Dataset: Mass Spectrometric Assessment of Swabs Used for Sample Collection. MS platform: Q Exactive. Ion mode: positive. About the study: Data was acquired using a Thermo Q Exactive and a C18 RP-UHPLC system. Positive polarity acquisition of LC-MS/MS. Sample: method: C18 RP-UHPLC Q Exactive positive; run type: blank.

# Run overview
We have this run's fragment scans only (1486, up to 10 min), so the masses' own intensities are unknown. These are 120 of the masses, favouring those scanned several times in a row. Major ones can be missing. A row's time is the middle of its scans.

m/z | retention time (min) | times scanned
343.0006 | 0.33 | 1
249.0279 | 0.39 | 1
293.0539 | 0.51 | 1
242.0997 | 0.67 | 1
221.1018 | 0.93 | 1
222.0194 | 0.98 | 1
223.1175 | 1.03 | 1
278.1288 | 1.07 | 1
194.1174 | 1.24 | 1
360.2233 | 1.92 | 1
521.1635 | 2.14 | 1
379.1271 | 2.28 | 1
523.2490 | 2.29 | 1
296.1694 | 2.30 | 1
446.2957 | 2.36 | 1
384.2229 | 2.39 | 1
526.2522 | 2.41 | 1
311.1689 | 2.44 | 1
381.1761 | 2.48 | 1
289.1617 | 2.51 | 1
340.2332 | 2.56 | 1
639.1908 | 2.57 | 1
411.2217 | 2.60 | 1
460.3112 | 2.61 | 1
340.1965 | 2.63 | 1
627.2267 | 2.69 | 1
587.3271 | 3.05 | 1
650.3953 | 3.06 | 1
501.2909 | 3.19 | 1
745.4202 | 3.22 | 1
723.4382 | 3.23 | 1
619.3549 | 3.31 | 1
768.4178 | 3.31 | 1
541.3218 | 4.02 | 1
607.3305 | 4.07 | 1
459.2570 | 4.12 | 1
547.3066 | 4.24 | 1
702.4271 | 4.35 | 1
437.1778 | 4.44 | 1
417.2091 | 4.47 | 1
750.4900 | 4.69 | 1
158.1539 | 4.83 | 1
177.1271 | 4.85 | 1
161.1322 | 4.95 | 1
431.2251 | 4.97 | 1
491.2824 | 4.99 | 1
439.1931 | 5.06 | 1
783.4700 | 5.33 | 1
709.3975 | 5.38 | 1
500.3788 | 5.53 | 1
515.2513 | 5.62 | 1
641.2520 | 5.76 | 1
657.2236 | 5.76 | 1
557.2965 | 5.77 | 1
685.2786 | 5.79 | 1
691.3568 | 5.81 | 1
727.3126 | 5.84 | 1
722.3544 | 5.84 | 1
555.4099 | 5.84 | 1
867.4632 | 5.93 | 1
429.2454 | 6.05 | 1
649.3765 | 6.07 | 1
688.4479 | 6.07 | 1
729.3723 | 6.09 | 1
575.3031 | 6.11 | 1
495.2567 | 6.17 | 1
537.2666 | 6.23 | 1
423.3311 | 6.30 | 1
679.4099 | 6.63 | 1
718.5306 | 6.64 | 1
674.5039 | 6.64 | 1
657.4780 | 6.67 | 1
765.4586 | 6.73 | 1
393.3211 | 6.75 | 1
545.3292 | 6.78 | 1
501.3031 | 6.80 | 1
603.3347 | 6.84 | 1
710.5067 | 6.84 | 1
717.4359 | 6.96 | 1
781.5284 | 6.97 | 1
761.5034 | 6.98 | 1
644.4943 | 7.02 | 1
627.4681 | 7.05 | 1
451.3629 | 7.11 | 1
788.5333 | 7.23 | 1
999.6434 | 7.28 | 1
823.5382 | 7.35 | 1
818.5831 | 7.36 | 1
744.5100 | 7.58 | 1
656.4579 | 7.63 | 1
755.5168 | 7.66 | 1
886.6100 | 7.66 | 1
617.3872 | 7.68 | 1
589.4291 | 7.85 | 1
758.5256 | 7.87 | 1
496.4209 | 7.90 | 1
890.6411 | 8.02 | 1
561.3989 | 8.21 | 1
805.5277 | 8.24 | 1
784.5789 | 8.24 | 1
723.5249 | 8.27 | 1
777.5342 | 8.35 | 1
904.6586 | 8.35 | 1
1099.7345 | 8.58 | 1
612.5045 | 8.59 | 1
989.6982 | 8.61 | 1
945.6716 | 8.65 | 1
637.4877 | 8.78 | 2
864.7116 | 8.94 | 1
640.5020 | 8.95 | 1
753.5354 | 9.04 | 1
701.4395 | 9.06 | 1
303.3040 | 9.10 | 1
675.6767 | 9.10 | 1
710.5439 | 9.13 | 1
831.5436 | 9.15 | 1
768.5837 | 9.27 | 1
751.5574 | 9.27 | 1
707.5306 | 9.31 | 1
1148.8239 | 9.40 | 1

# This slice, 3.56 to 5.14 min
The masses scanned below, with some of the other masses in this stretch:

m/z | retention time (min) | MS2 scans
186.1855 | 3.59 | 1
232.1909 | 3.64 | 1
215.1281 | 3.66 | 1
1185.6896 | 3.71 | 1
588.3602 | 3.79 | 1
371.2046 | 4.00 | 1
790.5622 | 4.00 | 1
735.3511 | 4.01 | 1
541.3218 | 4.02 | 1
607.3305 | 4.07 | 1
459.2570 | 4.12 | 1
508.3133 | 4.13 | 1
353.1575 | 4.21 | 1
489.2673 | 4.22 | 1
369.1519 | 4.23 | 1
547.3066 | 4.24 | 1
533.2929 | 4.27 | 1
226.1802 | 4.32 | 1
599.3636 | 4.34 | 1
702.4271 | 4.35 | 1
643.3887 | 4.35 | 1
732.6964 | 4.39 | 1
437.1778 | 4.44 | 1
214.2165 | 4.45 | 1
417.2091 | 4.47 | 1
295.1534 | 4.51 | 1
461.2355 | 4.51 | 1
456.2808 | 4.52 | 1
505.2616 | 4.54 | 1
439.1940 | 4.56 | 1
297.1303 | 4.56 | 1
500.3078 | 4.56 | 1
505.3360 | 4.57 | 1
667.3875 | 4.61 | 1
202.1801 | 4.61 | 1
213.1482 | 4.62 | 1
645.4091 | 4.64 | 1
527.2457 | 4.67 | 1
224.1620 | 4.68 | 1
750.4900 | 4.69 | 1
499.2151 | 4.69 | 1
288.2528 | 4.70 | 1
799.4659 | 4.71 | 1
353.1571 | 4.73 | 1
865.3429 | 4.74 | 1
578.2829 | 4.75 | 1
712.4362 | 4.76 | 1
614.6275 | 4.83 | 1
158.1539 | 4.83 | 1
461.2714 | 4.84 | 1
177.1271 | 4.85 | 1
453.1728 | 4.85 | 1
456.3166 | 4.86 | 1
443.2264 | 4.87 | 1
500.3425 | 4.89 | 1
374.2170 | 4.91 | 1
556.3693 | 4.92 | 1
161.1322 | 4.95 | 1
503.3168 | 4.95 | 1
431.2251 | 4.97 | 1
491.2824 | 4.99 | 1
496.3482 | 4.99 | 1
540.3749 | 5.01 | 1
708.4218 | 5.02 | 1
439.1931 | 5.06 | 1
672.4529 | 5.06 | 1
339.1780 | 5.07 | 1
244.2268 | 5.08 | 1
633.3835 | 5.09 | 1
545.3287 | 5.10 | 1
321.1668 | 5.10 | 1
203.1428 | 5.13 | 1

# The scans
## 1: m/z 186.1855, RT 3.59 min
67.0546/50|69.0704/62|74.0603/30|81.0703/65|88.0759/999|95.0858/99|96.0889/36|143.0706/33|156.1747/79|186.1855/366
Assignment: C11H24NO+; most likely C11H23NO as [M+H]+. No structure assigned.
Peaks:
- 67.0546 C5H7+
- 69.0704 C5H9+ loss of C6H15NO
- 81.0703 C6H9+
- 88.0759 C4H10NO+ loss of C7H14
- 95.0858 C7H11+
- 156.1747 C10H22N+ loss of CH2O
- 186.1855 C11H24NO+ (precursor)

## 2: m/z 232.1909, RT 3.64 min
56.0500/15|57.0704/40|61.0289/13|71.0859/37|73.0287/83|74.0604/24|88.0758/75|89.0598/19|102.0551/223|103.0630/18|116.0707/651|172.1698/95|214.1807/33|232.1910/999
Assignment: The ion is C12H26NO3+.
Peaks:
- 57.0704 C4H9+ loss of C8H17NO3
- 71.0859 C5H11+ loss of C7H15NO3
- 73.0287 C3H5O2+ loss of C9H21NO
- 88.0758 C4H10NO+ loss of C8H16O2
- 102.0551 C4H8NO2+ loss of C8H18O
- 116.0707 C5H10NO2+ loss of C7H16O
- 172.1698 C10H22NO+ loss of C2H4O2
- 214.1807 C12H24NO2+ loss of H2O
- 232.1910 C12H26NO3+ (precursor)

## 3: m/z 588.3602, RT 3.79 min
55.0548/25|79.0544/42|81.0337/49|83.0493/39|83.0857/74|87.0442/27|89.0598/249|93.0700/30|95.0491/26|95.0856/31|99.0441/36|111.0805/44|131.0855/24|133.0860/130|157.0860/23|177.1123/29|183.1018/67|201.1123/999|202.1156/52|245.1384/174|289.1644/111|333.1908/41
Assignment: C26H54NO13+; most likely C26H50O13 as [M+NH4]+. No structure assigned. Likely class: Fatty Acyls.
Ranked candidates for C26H50O13 [M+NH4]+:
- O=C(CCCCCCC(=O)OCCOCCOCCOCCOCCO)OCCOCCOCCOCCO (in silico), p=0.19
- something else, p=0.81
Peaks:
- 79.0544 C6H7+
- 81.0337 C5H5O+
- 83.0857 C6H11+
- 89.0598 C4H9O2+
- 111.0805 C7H11O+
- 183.1018 C10H15O3+
- 201.1123 C10H17O4+
- 245.1384 C12H21O5+
- 289.1644 C14H25O6+

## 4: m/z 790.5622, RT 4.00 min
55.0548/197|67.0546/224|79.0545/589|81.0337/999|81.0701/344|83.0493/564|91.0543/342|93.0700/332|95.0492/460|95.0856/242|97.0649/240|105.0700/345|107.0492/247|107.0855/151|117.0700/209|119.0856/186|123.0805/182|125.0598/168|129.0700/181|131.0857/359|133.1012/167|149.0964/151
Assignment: Small ions: 149.0964 C10H13O+, 131.0857 C10H11+, 129.0700 C10H9+, 125.0598 C7H9O2+, 123.0805 C8H11O+, 119.0856 C9H11+, 117.0700 C9H9+, 107.0855 C8H11+, 107.0492 C7H7O+, 105.0700 C8H9+, 97.0649 C6H9O+, 95.0856 C7H11+, 95.0492 C6H7O+, 93.0700 C7H9+, 91.0543 C7H7+, 83.0493 C5H7O+, 81.0701 C6H9+, 81.0337 C5H5O+, 79.0545 C6H7+, 67.0546 C5H7+, 55.0548 C4H7+. Commonly read as 91.0543 (benzyl or tropylium), though other structures fit.

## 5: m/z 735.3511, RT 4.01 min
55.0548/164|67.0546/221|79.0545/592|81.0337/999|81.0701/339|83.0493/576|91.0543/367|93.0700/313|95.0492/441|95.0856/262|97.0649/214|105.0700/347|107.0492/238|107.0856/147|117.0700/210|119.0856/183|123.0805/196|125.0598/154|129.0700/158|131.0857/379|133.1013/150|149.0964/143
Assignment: Small ions: 149.0964 C10H13O+, 131.0857 C10H11+, 129.0700 C10H9+, 125.0598 C7H9O2+, 123.0805 C8H11O+, 119.0856 C9H11+, 117.0700 C9H9+, 107.0856 C8H11+, 107.0492 C7H7O+, 105.0700 C8H9+, 97.0649 C6H9O+, 95.0856 C7H11+, 95.0492 C6H7O+, 93.0700 C7H9+, 91.0543 C7H7+, 83.0493 C5H7O+, 81.0701 C6H9+, 81.0337 C5H5O+, 79.0545 C6H7+, 67.0546 C5H7+, 55.0548 C4H7+. Commonly read as 91.0543 (benzyl or tropylium), though other structures fit. Candidate ion formulas, none certain: C45H51O9+, score 0.36.

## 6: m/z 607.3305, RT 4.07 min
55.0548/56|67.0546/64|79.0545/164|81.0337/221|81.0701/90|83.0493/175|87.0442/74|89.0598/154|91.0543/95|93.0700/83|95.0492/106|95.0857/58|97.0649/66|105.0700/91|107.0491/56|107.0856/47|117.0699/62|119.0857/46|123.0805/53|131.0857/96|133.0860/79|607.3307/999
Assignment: C27H52NaO13+; most likely C27H52O13 as [M+Na]+. No structure assigned. This ion alone may not settle the call.
Peaks:
- 55.0548 C4H7+
- 67.0546 C5H7+
- 79.0545 C6H7+
- 81.0337 C5H5O+
- 81.0701 C6H9+
- 83.0493 C5H7O+
- 87.0442 C4H7O2+
- 89.0598 C4H9O2+
- 91.0543 C7H7+
- 93.0700 C7H9+
- 95.0492 C6H7O+
- 95.0857 C7H11+
- 97.0649 C6H9O+
- 105.0700 C8H9+
- 107.0491 C7H7O+
- 107.0856 C8H11+
- 117.0699 C9H9+
- 119.0857 C9H11+
- 123.0805 C8H11O+
- 131.0857 C10H11+
- 607.3307 C27H52NaO13+ (precursor)

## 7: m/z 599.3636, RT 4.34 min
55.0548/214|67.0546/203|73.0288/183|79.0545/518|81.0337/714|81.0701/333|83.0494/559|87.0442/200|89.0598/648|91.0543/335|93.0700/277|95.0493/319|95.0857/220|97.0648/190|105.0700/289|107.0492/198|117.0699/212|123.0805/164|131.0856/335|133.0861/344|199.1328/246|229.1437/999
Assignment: Best ion formula, uncertain: C28H55O13+. This ion alone may not settle the call.
Peaks:
- 55.0548 C4H7+
- 67.0546 C5H7+
- 73.0288 C3H5O2+
- 79.0545 C6H7+
- 81.0337 C5H5O+
- 81.0701 C6H9+
- 83.0494 C5H7O+
- 87.0442 C4H7O2+
- 89.0598 C4H9O2+
- 91.0543 C7H7+
- 93.0700 C7H9+
- 95.0493 C6H7O+
- 95.0857 C7H11+
- 97.0648 C6H9O+
- 105.0700 C8H9+
- 107.0492 C7H7O+
- 117.0699 C9H9+
- 123.0805 C8H11O+
- 131.0856 C10H11+
- 199.1328 C11H19O3+
- 229.1437 C12H21O4+

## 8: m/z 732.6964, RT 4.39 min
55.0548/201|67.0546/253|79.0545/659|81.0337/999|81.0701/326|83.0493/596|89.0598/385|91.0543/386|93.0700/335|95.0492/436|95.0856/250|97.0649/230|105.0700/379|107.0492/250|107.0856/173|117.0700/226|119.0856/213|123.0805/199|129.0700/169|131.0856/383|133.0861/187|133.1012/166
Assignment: Small ions: 131.0856 C10H11+, 129.0700 C10H9+, 123.0805 C8H11O+, 119.0856 C9H11+, 117.0700 C9H9+, 107.0856 C8H11+, 107.0492 C7H7O+, 105.0700 C8H9+, 97.0649 C6H9O+, 95.0856 C7H11+, 95.0492 C6H7O+, 93.0700 C7H9+, 91.0543 C7H7+, 89.0598 C4H9O2+, 83.0493 C5H7O+, 81.0701 C6H9+, 81.0337 C5H5O+, 79.0545 C6H7+, 67.0546 C5H7+, 55.0548 C4H7+. Commonly read as 91.0543 (benzyl or tropylium), 89.0598 (polyethylene glycol unit), though other structures fit.

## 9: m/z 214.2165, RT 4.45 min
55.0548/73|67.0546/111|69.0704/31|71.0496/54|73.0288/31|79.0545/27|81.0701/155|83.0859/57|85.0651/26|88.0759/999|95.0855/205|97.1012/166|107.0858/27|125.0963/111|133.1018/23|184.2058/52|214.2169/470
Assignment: The ion is C13H28NO+.
Peaks:
- 55.0548 C4H7+ loss of C9H21NO
- 67.0546 C5H7+
- 71.0496 C4H7O+ loss of C9H21N
- 81.0701 C6H9+
- 83.0859 C6H11+ loss of C7H17NO
- 88.0759 C4H10NO+ loss of C9H18
- 95.0855 C7H11+
- 97.1012 C7H13+ loss of C6H15NO
- 184.2058 C12H26N+ loss of CH2O
- 214.2169 C13H28NO+ (precursor)

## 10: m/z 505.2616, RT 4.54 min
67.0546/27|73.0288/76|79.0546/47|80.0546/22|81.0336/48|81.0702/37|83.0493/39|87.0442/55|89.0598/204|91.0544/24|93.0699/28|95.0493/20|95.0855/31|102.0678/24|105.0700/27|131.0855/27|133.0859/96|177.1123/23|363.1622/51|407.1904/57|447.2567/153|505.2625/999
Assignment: C22H42NaO11+; most likely C22H42O11 as [M+Na]+. No structure assigned. This ion alone may not settle the call.
Peaks:
- 67.0546 C5H7+
- 73.0288 C3H5O2+
- 79.0546 C6H7+
- 81.0336 C5H5O+
- 81.0702 C6H9+
- 83.0493 C5H7O+
- 87.0442 C4H7O2+
- 89.0598 C4H9O2+
- 91.0544 C7H7+
- 93.0699 C7H9+
- 95.0493 C6H7O+
- 95.0855 C7H11+
- 105.0700 C8H9+
- 131.0855 C10H11+
- 363.1622 C14H28NaO9+ loss of C8H14O2
- 447.2567 C20H40NaO9+ loss of C2H2O2
- 505.2625 C22H42NaO11+ (precursor)

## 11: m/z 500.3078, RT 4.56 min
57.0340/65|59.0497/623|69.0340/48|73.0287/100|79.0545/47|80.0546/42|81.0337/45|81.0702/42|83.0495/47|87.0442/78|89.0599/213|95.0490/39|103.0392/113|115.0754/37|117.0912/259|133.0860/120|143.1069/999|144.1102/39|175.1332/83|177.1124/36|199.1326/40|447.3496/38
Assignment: Appears at about the same time as scan 10, and together they fit one molecule, C22H42O11, as [M+Na]+ there and [M+NH4]+ here. Tentatively CCCCCC(=O)OCCOCCOCCOCCOCCOCCOCCOCC(=O)O (C22H42O11, [M+NH4]+).
Ranked candidates for C22H42O11 [M+NH4]+:
- CCCCCC(=O)OCCOCCOCCOCCOCCOCCOCCOCC(=O)O, p=0.51
- something else, p=0.49
Peaks:
- 57.0340 C3H5O+
- 59.0497 C3H7O+
- 69.0340 C4H5O+
- 73.0287 C3H5O2+
- 79.0545 C6H7+
- 81.0337 C5H5O+
- 81.0702 C6H9+
- 83.0495 C5H7O+
- 87.0442 C4H7O2+
- 89.0599 C4H9O2+
- 103.0392 C4H7O3+
- 117.0912 C6H13O2+
- 143.1069 C8H15O2+
- 175.1332 C9H19O3+

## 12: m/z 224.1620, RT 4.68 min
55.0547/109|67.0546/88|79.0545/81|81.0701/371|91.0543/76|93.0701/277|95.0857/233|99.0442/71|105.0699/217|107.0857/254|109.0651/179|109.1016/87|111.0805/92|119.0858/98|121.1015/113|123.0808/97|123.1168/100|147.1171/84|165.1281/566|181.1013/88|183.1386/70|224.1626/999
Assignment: C11H23NNaO2+; most likely C11H23NO2 as [M+Na]+. No structure assigned. Likely class: Carboxylic acids and derivatives. This ion alone may not settle the call.
Peaks:
- 55.0547 C4H7+ loss of C7H16NNaO2
- 67.0546 C5H7+
- 79.0545 C6H7+
- 81.0701 C6H9+
- 91.0543 C7H7+
- 93.0701 C7H9+
- 95.0857 C7H11+
- 99.0442 C5H7O2+
- 105.0699 C8H9+
- 107.0857 C8H11+
- 109.0651 C7H9O+
- 109.1016 C8H13+
- 111.0805 C7H11O+
- 119.0858 C9H11+
- 121.1015 C9H13+
- 123.0808 C8H11O+
- 123.1168 C9H15+
- 147.1171 C11H15+
- 165.1281 C11H17O+
- 183.1386 C11H19O2+
- 224.1626 C11H23NNaO2+ (precursor)

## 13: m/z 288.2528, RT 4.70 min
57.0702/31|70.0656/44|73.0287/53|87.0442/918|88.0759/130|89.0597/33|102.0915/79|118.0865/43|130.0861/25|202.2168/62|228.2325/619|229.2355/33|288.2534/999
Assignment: C16H34NO3+; most likely C16H33NO3 as [M+H]+. No structure assigned.
Ranked candidates for C16H33NO3 [M+H]+:
- CCCCCCCCCCN(CCO)CCOC(C)=O (in silico), p=0.20
- something else, p=0.80
Peaks:
- 70.0656 C4H8N+
- 73.0287 C3H5O2+
- 87.0442 C4H7O2+
- 88.0759 C4H10NO+
- 102.0915 C5H12NO+ loss of C11H22O2
- 118.0865 C5H12NO2+ loss of C11H22O
- 202.2168 C12H28NO+ loss of C4H6O2
- 228.2325 C14H30NO+ loss of C2H4O2
- 288.2534 C16H34NO3+ (precursor)

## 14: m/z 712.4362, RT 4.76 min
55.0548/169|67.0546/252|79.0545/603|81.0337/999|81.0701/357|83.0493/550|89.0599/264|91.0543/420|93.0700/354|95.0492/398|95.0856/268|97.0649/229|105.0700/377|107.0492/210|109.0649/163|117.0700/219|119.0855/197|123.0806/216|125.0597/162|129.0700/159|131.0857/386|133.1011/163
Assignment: Small ions: 131.0857 C10H11+, 129.0700 C10H9+, 125.0597 C7H9O2+, 123.0806 C8H11O+, 119.0855 C9H11+, 117.0700 C9H9+, 109.0649 C7H9O+, 107.0492 C7H7O+, 105.0700 C8H9+, 97.0649 C6H9O+, 95.0856 C7H11+, 95.0492 C6H7O+, 93.0700 C7H9+, 91.0543 C7H7+, 89.0599 C4H9O2+, 83.0493 C5H7O+, 81.0701 C6H9+, 81.0337 C5H5O+, 79.0545 C6H7+, 67.0546 C5H7+, 55.0548 C4H7+. Commonly read as 91.0543 (benzyl or tropylium), 89.0599 (polyethylene glycol unit), though other structures fit.

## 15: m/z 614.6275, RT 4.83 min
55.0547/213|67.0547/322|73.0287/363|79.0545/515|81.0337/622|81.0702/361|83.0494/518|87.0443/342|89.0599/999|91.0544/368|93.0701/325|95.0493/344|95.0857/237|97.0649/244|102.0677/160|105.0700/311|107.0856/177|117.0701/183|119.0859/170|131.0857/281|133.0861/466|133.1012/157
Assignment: Small ions: 131.0857 C10H11+, 119.0859 C9H11+, 117.0701 C9H9+, 107.0856 C8H11+, 105.0700 C8H9+, 97.0649 C6H9O+, 95.0857 C7H11+, 95.0493 C6H7O+, 93.0701 C7H9+, 91.0544 C7H7+, 89.0599 C4H9O2+, 87.0443 C4H7O2+, 83.0494 C5H7O+, 81.0702 C6H9+, 81.0337 C5H5O+, 79.0545 C6H7+, 73.0287 C3H5O2+, 67.0547 C5H7+, 55.0547 C4H7+. Commonly read as 91.0544 (benzyl or tropylium), 89.0599 (polyethylene glycol unit), though other structures fit.

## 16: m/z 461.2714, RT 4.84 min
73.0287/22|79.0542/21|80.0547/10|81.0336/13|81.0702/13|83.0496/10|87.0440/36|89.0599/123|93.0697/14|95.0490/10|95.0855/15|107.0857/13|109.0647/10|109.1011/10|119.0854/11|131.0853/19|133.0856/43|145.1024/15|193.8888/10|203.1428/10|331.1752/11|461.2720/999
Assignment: C21H42NaO9+; most likely C21H42O9 as [M+Na]+. No structure assigned. This ion alone may not settle the call.
Peaks:
- 73.0287 C3H5O2+
- 79.0542 C6H7+
- 81.0336 C5H5O+
- 81.0702 C6H9+
- 83.0496 C5H7O+
- 87.0440 C4H7O2+
- 89.0599 C4H9O2+
- 93.0697 C7H9+
- 95.0490 C6H7O+
- 95.0855 C7H11+
- 107.0857 C8H11+
- 109.0647 C7H9O+
- 109.1011 C8H13+
- 119.0854 C9H11+
- 131.0853 C10H11+
- 203.1428 C14H19O+
- 461.2720 C21H42NaO9+ (precursor)

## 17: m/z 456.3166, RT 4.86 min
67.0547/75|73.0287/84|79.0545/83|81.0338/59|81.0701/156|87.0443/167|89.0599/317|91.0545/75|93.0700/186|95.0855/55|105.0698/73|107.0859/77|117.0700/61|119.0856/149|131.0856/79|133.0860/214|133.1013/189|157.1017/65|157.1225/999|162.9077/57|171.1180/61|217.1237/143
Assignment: Comes out with scan 16, and together they fit one molecule, C21H42O9, as [M+Na]+ there and [M+NH4]+ here. So this ion is probably C21H46NO9+.
Ranked candidates for C21H42O9 [M+NH4]+:
- CCCCCCC(=O)OCCOCCOCCOCCOCCOCCOCCO, p=0.11
- something else, p=0.89
Peaks:
- 67.0547 C5H7+
- 73.0287 C3H5O2+
- 79.0545 C6H7+
- 81.0338 C5H5O+
- 81.0701 C6H9+
- 87.0443 C4H7O2+
- 89.0599 C4H9O2+
- 91.0545 C7H7+
- 93.0700 C7H9+
- 95.0855 C7H11+
- 105.0698 C8H9+
- 107.0859 C8H11+
- 117.0700 C9H9+
- 119.0856 C9H11+
- 131.0856 C10H11+
- 157.1017 C12H13+
- 157.1225 C9H17O2+

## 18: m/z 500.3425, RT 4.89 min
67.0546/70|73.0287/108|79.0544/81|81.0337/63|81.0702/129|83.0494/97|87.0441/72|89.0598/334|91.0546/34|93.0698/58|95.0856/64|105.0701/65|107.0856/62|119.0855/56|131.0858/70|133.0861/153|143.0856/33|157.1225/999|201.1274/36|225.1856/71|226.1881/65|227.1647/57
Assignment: C23H50NO10+; most likely C23H46O10 as [M+NH4]+. No structure assigned.
Ranked candidates for C23H46O10 [M+NH4]+:
- CCCCCCC(=O)OCCOCCOCCOCCOCCOCCOCCOCCO, p=0.43
- something else, p=0.57
Peaks:
- 67.0546 C5H7+
- 73.0287 C3H5O2+
- 79.0544 C6H7+
- 81.0337 C5H5O+
- 81.0702 C6H9+
- 83.0494 C5H7O+
- 87.0441 C4H7O2+
- 89.0598 C4H9O2+
- 93.0698 C7H9+
- 95.0856 C7H11+
- 105.0701 C8H9+
- 107.0856 C8H11+
- 119.0855 C9H11+
- 131.0858 C10H11+
- 157.1225 C9H17O2+
- 225.1856 C14H25O2+
- 227.1647 C13H23O3+

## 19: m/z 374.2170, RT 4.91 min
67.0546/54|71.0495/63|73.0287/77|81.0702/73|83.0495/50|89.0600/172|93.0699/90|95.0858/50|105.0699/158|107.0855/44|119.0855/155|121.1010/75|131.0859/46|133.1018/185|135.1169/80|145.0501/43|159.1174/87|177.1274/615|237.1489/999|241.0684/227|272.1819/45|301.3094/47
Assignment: C18H32NO7+; most likely C18H28O7 as [M+NH4]+. No structure assigned.
Peaks:
- 67.0546 C5H7+
- 71.0495 C4H7O+
- 73.0287 C3H5O2+
- 81.0702 C6H9+
- 83.0495 C5H7O+
- 89.0600 C4H9O2+
- 93.0699 C7H9+
- 95.0858 C7H11+
- 105.0699 C8H9+
- 107.0855 C8H11+
- 119.0855 C9H11+
- 121.1010 C9H13+
- 131.0859 C10H11+
- 135.1169 C10H15+
- 145.0501 C6H9O4+
- 159.1174 C12H15+
- 177.1274 C12H17O+ loss of C6H15NO6
- 237.1489 C14H21O3+ loss of C4H11NO4

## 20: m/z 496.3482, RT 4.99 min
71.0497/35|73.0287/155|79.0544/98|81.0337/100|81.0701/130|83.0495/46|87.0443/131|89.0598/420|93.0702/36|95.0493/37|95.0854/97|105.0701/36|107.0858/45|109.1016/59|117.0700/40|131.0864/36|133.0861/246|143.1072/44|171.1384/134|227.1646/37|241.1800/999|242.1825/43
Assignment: C24H50NO9+; most likely C24H46O9 as [M+NH4]+. No structure assigned.
Peaks:
- 73.0287 C3H5O2+
- 79.0544 C6H7+
- 81.0337 C5H5O+
- 81.0701 C6H9+
- 83.0495 C5H7O+
- 87.0443 C4H7O2+
- 89.0598 C4H9O2+
- 95.0854 C7H11+
- 107.0858 C8H11+
- 109.1016 C8H13+
- 143.1072 C8H15O2+
- 171.1384 C10H19O2+
- 241.1800 C14H25O3+

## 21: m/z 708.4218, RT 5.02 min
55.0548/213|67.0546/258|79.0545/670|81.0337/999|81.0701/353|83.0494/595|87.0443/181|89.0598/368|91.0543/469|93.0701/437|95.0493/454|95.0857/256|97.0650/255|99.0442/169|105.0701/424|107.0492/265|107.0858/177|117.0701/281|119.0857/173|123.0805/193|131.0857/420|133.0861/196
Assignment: Small ions: 131.0857 C10H11+, 123.0805 C8H11O+, 119.0857 C9H11+, 117.0701 C9H9+, 107.0858 C8H11+, 107.0492 C7H7O+, 105.0701 C8H9+, 99.0442 C5H7O2+, 97.0650 C6H9O+, 95.0857 C7H11+, 95.0493 C6H7O+, 93.0701 C7H9+, 91.0543 C7H7+, 89.0598 C4H9O2+, 87.0443 C4H7O2+, 83.0494 C5H7O+, 81.0701 C6H9+, 81.0337 C5H5O+, 79.0545 C6H7+, 67.0546 C5H7+, 55.0548 C4H7+. Commonly read as 91.0543 (benzyl or tropylium), 89.0598 (polyethylene glycol unit), though other structures fit. Candidate ion formulas, none certain: C38H63NO9P+, score 0.22.

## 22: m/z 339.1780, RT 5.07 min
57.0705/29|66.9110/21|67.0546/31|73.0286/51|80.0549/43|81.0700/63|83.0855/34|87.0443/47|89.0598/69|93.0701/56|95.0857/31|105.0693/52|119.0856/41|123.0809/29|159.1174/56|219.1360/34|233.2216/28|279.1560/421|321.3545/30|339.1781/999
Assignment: C16H28NaO6+; most likely C16H28O6 as [M+Na]+. No structure assigned.
Peaks:
- 57.0705 C4H9+
- 67.0546 C5H7+
- 73.0286 C3H5O2+
- 81.0700 C6H9+
- 83.0855 C6H11+
- 87.0443 C4H7O2+
- 89.0598 C4H9O2+
- 93.0701 C7H9+
- 95.0857 C7H11+
- 105.0693 C8H9+
- 119.0856 C9H11+
- 123.0809 C8H11O+
- 159.1174 C12H15+
- 219.1360 C12H20NaO2+ loss of C4H8O4
- 279.1560 C14H24NaO4+ loss of C2H4O2
- 339.1781 C16H28NaO6+ (precursor)

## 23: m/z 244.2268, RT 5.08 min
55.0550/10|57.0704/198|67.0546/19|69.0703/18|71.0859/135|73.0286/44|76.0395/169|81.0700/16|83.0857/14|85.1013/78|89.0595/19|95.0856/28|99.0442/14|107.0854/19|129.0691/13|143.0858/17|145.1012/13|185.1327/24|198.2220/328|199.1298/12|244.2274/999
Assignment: [M+H]+ of C14H29NO2; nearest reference CCCCCCCCCCCCNCC(=O)O, or a close isomer. Chain, branch and double-bond positions are not determined.
Peaks:
- 57.0704 C4H9+ loss of C10H21NO2
- 71.0859 C5H11+ loss of C9H19NO2
- 76.0395 C2H6NO2+ loss of C12H24
- 85.1013 C6H13+ loss of C8H17NO2
- 198.2220 C13H28N+ loss of CH2O2
- 244.2274 C14H30NO2+ (precursor)

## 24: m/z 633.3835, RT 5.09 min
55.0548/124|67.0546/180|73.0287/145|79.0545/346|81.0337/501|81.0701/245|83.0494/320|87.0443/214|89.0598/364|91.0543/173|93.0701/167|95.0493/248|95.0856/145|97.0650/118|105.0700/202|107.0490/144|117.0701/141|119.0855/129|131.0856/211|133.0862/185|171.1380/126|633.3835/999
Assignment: Candidate ion formulas, none certain: C32H57O12+, score 0.61. The first would be C32H56O12 as [M+H]+. Assuming C32H57O12+: fragments: 171.1380 C10H19O2+, 131.0856 C10H11+, 119.0855 C9H11+, 117.0701 C9H9+, 107.0490 C7H7O+, 105.0700 C8H9+, 97.0650 C6H9O+, 95.0856 C7H11+, 95.0493 C6H7O+, 93.0701 C7H9+, 91.0543 C7H7+, 89.0598 C4H9O2+, 87.0443 C4H7O2+, 83.0494 C5H7O+, 81.0701 C6H9+, 81.0337 C5H5O+, 79.0545 C6H7+, 73.0287 C3H5O2+, 67.0546 C5H7+, 55.0548 C4H7+.

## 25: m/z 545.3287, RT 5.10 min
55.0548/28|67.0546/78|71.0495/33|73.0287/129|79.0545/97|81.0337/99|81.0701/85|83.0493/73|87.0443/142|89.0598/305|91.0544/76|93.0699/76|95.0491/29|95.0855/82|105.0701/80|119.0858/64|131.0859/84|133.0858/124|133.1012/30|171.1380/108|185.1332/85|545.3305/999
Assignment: Best ion formula, uncertain: C26H50NaO10+. This ion alone may not settle the call.
Peaks:
- 55.0548 C4H7+
- 67.0546 C5H7+
- 71.0495 C4H7O+
- 73.0287 C3H5O2+
- 79.0545 C6H7+
- 81.0337 C5H5O+
- 81.0701 C6H9+
- 83.0493 C5H7O+
- 87.0443 C4H7O2+
- 89.0598 C4H9O2+
- 91.0544 C7H7+
- 93.0699 C7H9+
- 95.0491 C6H7O+
- 95.0855 C7H11+
- 105.0701 C8H9+
- 119.0858 C9H11+
- 131.0859 C10H11+
- 171.1380 C10H19O2+
- 185.1332 C14H17+
- 545.3305 C26H50NaO10+ (precursor)

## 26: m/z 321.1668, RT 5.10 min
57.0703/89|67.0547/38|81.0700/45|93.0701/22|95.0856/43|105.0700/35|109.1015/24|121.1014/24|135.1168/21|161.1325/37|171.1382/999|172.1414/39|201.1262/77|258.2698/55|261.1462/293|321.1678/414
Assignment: C16H26NaO5+; most likely C16H26O5 as [M+Na]+. No structure assigned. This scan alone may not settle the call.
Peaks:
- 57.0703 C4H9+
- 81.0700 C6H9+
- 95.0856 C7H11+
- 171.1382 C10H19O2+ loss of C6H7NaO3
- 201.1262 C12H18NaO+ loss of C4H8O4
- 261.1462 C14H22NaO3+ loss of C2H4O2
- 321.1678 C16H26NaO5+ (precursor)

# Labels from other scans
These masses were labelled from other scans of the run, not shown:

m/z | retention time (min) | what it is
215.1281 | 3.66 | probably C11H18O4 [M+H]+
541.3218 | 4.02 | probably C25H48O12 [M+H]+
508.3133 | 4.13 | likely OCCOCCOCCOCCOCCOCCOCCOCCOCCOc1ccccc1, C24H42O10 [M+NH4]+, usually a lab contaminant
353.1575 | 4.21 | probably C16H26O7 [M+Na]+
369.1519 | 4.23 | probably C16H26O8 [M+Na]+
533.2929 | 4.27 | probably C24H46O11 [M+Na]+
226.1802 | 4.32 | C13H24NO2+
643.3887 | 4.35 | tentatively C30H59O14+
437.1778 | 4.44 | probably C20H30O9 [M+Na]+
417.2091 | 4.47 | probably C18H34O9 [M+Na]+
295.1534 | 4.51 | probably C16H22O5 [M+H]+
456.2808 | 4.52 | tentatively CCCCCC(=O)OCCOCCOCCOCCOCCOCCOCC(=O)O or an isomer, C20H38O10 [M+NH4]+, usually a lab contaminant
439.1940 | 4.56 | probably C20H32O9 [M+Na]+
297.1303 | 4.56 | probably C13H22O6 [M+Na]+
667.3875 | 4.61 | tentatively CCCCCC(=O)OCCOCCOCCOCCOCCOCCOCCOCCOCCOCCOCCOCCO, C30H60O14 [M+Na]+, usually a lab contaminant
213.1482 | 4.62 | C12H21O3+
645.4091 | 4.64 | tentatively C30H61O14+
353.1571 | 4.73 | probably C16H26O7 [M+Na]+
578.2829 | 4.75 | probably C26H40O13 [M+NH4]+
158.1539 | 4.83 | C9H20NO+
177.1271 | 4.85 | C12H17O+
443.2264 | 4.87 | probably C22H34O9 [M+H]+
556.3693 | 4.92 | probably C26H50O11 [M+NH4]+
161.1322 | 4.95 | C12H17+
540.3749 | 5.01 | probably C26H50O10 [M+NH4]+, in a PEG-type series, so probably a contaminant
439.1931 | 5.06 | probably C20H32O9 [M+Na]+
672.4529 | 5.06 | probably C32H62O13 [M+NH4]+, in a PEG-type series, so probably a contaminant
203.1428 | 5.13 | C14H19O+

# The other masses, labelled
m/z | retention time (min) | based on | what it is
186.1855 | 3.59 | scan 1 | probably C11H23NO [M+H]+
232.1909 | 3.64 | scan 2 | C12H26NO3+
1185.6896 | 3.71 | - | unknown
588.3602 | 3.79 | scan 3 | probably C26H50O13 [M+NH4]+
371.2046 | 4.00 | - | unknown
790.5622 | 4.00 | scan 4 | unknown
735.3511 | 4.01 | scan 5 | unknown
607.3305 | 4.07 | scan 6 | probably C27H52O13 [M+Na]+
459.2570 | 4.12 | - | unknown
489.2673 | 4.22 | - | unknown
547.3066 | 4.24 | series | likely a PEG-type polymer or detergent, in a series 44.026 Da apart in neutral mass
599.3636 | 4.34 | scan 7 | tentatively C28H55O13+
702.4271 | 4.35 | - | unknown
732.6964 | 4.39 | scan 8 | unknown
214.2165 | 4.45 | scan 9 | C13H28NO+
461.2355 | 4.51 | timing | probably [M+Na]+ of the molecule that gives 456.2808 (tentatively CCCCCC(=O)OCCOCCOCCOCCOCCOCCOCC(=O)O or an isomer), usually a lab contaminant
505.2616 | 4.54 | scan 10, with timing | probably [M+Na]+ of the molecule that gives 500.3078 (tentatively CCCCCC(=O)OCCOCCOCCOCCOCCOCCOCCOCC(=O)O), usually a lab contaminant
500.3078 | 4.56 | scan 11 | tentatively CCCCCC(=O)OCCOCCOCCOCCOCCOCCOCCOCC(=O)O, C22H42O11 [M+NH4]+, usually a lab contaminant
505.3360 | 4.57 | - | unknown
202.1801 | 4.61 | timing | probably [M+H]+ of the molecule that gives 224.1620 (C11H23NO2)
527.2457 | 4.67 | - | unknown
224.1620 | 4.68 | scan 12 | probably C11H23NO2 [M+Na]+
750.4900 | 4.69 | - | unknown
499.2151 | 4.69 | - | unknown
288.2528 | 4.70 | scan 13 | probably C16H33NO3 [M+H]+
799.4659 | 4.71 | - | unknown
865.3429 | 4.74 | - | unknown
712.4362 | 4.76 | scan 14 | unknown
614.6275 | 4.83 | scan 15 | unknown
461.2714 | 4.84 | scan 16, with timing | probably [M+Na]+ of the molecule that gives 456.3166 (C21H42O9)
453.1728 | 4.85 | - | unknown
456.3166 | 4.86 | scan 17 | probably C21H42O9 [M+NH4]+
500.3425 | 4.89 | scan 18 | probably C23H46O10 [M+NH4]+
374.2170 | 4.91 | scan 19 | probably C18H28O7 [M+NH4]+
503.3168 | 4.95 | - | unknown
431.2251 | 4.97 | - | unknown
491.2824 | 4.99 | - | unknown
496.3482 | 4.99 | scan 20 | probably C24H46O9 [M+NH4]+, in a PEG-type series, so probably a contaminant
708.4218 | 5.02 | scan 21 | unknown
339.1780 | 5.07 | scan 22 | probably C16H28O6 [M+Na]+
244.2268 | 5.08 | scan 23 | tentatively CCCCCCCCCCCCNCC(=O)O or an isomer, C14H29NO2 [M+H]+, usually a lab contaminant
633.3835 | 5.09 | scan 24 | unknown
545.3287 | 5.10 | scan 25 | tentatively C26H50NaO10+
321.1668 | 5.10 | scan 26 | probably C16H26O5 [M+Na]+

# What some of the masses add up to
- At 4.52 min, 2 masses probably come from one molecule, tentatively CCCCCC(=O)OCCOCCOCCOCCOCCOCCOCC(=O)O or an isomer (C20H38O10), usually a lab contaminant: 456.2808 [M+NH4]+ and 461.2355 [M+Na]+.
- At 4.56 min, 2 masses probably come from one molecule, tentatively CCCCCC(=O)OCCOCCOCCOCCOCCOCCOCCOCC(=O)O (C22H42O11), usually a lab contaminant: 500.3078 [M+NH4]+ and 505.2616 [M+Na]+.
- At 4.68 min, 2 masses probably come from one molecule, C11H23NO2: 224.1620 [M+Na]+ and 202.1801 [M+H]+.
- At 4.86 min, 2 masses probably come from one molecule, C21H42O9: 456.3166 [M+NH4]+ and 461.2714 [M+Na]+.